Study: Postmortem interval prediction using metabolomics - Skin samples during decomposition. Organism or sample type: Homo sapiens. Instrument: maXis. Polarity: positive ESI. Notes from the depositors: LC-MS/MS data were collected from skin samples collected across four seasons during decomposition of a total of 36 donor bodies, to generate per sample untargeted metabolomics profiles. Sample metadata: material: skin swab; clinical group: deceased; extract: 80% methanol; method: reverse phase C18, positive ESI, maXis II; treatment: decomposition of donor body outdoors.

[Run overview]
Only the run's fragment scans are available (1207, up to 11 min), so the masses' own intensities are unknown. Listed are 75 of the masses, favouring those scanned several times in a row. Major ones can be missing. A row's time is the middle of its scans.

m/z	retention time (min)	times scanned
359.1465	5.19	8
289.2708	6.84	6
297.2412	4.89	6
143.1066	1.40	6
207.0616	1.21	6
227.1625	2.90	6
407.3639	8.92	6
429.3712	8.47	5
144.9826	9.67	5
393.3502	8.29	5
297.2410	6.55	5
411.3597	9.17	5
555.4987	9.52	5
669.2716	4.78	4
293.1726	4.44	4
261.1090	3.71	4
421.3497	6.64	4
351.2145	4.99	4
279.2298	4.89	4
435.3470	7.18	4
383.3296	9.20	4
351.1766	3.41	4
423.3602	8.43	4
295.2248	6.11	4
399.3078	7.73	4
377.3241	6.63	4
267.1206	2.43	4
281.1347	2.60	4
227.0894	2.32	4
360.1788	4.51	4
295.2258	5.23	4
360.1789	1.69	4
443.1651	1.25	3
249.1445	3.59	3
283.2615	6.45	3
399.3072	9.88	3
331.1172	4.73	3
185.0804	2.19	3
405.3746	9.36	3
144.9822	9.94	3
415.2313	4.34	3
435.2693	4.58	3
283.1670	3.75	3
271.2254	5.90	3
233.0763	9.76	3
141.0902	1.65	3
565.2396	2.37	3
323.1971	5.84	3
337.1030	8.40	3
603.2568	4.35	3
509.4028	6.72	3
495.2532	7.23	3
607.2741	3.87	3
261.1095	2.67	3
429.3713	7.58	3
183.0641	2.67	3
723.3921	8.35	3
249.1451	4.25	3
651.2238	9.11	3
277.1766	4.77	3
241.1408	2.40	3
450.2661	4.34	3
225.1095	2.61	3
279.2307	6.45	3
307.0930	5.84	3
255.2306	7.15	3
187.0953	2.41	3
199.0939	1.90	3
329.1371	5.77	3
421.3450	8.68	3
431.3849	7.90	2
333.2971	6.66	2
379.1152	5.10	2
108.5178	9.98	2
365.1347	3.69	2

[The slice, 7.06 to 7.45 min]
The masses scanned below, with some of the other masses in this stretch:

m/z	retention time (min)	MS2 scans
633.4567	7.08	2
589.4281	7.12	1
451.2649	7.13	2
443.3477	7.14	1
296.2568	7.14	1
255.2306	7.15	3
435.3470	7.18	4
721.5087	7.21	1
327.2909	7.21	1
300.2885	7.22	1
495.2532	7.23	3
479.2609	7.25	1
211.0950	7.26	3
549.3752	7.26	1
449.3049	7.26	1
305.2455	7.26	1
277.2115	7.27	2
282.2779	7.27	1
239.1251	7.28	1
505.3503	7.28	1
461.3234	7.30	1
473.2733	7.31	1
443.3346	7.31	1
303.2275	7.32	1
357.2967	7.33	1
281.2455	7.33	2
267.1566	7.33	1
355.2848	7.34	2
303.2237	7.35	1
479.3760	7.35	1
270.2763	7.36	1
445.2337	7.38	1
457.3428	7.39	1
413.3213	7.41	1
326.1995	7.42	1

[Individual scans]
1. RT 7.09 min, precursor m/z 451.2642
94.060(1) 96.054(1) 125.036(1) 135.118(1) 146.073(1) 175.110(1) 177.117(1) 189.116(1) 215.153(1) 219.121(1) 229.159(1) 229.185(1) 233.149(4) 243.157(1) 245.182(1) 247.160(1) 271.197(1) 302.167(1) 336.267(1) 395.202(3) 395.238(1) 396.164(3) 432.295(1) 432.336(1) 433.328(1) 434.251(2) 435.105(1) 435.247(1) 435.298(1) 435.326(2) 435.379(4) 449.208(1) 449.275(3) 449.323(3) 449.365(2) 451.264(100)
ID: The ion is C23H40NaO7+. Another ion of the same compound would help confirm this.

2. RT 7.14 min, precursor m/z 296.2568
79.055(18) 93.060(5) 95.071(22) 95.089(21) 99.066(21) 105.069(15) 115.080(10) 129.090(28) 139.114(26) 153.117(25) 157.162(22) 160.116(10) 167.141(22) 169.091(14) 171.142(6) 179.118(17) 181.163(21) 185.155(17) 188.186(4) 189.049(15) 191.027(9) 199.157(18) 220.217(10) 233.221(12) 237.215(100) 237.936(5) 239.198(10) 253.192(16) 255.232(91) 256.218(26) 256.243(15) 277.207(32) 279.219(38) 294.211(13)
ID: Best ion formula, uncertain: C18H34NO2+. Some main peaks are unassigned, so the spectrum may be mixed.

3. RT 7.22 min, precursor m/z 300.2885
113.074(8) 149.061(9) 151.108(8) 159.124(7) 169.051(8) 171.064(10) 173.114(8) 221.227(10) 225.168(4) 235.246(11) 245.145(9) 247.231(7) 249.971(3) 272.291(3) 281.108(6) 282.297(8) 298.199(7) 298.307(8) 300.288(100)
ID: Best ion formula, uncertain: C18H38NO2+. This scan alone may not settle the call.

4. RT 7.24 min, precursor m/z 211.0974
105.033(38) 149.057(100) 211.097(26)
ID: The ion is C11H15O4+. This scan alone may not settle the call.

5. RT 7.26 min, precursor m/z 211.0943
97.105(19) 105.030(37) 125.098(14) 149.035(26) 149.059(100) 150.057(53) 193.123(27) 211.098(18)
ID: Best ion formula, uncertain: C11H15O4+. This scan alone may not settle the call. Some main peaks are unassigned, so the spectrum may be mixed.

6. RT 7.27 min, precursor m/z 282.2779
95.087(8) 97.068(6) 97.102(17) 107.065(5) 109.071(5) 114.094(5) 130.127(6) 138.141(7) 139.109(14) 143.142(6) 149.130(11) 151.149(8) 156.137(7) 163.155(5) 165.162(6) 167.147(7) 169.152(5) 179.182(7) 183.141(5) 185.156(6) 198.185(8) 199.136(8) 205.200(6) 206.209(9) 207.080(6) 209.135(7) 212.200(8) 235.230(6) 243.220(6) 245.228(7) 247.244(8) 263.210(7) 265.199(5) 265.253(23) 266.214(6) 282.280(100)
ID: Best ion formula, uncertain: C18H36NO+.

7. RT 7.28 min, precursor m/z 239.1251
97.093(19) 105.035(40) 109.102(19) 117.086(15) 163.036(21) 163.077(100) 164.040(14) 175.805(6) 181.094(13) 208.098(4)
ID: The ion is C13H19O4+. This scan alone may not settle the call.

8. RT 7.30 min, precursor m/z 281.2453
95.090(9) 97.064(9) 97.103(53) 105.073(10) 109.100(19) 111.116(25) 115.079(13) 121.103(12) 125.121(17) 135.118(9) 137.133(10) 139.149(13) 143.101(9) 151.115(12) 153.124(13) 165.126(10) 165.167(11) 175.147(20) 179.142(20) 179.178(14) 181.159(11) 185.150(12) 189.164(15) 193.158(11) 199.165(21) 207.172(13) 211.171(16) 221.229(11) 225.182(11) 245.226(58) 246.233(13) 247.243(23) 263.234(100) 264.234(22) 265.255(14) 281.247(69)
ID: The ion is C18H33O2+.

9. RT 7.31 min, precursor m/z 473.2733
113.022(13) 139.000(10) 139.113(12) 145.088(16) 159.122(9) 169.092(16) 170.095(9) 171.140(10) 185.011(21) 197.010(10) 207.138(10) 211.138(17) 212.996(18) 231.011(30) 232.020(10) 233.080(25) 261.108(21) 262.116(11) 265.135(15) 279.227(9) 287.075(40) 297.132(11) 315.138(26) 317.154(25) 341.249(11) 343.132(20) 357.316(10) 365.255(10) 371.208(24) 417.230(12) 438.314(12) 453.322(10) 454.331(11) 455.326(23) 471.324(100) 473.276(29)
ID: By mass alone: 139.113 C9H15O+. No formula scored well. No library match.

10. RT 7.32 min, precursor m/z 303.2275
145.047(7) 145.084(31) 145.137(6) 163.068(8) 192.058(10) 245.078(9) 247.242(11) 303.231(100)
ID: The ion is C18H32NaO2+. Another ion of the same compound would help confirm this.

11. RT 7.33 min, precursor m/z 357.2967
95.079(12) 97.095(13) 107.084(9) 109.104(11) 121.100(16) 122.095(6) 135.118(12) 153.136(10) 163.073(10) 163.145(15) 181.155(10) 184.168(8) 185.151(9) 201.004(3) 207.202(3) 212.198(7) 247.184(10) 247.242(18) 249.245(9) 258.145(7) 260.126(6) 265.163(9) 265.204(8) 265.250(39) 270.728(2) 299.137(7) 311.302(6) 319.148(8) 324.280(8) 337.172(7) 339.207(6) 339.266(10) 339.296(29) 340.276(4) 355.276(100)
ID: The ion is C21H41O4+. This scan alone may not settle the call. Some main peaks are unassigned, so the spectrum may be mixed.

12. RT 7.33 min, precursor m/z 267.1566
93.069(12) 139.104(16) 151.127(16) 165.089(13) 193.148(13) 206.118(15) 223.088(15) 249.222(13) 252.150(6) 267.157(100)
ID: The ion is C15H23O4+. This scan alone may not settle the call.

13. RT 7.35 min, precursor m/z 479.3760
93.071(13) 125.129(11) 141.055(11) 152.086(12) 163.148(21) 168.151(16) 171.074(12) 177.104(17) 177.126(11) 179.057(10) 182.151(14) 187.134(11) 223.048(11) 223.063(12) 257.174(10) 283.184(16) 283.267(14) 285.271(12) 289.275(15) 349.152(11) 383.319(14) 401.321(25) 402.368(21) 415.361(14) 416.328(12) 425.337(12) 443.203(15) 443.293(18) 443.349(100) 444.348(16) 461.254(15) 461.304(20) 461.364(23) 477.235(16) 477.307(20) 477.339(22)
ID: Neutral losses: H2O to 461.364, CH2O2 + H2O to 415.361. By mass alone: 93.071 C7H9+. No formula scored well. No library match.

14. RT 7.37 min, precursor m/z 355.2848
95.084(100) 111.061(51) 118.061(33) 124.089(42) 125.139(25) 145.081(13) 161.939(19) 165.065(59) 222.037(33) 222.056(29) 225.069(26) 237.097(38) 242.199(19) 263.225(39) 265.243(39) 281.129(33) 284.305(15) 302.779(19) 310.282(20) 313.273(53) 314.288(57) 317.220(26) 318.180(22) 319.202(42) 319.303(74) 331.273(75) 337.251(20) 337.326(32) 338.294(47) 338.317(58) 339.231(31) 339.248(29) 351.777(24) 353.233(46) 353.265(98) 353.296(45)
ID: Best ion formula, uncertain: C21H39O4+. This scan alone may not settle the call.

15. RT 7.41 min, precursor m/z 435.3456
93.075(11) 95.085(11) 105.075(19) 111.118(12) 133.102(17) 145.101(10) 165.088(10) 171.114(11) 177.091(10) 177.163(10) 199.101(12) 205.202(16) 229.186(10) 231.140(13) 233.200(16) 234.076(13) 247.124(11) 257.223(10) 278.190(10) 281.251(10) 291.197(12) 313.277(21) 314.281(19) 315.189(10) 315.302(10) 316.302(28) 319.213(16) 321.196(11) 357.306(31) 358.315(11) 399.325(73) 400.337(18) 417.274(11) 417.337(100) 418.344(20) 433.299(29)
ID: Best ion formula, uncertain: C27H47O4+. Confidence 0.87.
Peak assignments: 417.337 C27H45O3+ (loss of H2O); 399.325 C27H43O2+ (loss of 2 H2O); 315.302 C23H39+; 313.277 C19H37O3+; 291.197 C18H27O3+; 231.140 C15H19O2+; 177.163 C13H21+; 177.091 C11H13O2+; 145.101 C11H13+; 133.102 C10H13+; 111.118 C8H15+; 95.085 C7H11+

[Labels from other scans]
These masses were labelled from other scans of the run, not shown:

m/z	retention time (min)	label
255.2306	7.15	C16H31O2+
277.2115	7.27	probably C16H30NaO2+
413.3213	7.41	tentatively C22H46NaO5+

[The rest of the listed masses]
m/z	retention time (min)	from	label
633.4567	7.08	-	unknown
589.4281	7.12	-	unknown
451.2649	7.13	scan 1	probably C23H40NaO7+
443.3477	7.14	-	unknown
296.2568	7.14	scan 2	tentatively C18H34NO2+ (the spectrum may be mixed)
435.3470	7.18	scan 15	tentatively C27H47O4+
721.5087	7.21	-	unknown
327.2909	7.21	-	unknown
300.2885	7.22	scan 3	tentatively C18H38NO2+
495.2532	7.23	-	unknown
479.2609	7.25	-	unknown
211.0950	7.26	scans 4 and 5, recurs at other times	probably C11H15O4+ (perhaps background, or a peak's tail)
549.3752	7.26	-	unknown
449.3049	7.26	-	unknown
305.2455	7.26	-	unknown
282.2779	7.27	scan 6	tentatively C18H36NO+
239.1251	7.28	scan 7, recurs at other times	probably C13H19O4+ (perhaps background, or a peak's tail)
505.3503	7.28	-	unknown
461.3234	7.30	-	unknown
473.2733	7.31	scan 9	unknown
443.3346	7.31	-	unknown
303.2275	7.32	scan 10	probably C18H32NaO2+
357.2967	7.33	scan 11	probably C21H41O4+ (the spectrum may be mixed)
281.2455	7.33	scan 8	probably C18H33O2+
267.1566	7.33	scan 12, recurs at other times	probably C15H23O4+ (perhaps background, or a peak's tail)
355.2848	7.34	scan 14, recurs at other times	tentatively C21H39O4+ (perhaps background, or a peak's tail)
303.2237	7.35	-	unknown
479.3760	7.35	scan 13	unknown
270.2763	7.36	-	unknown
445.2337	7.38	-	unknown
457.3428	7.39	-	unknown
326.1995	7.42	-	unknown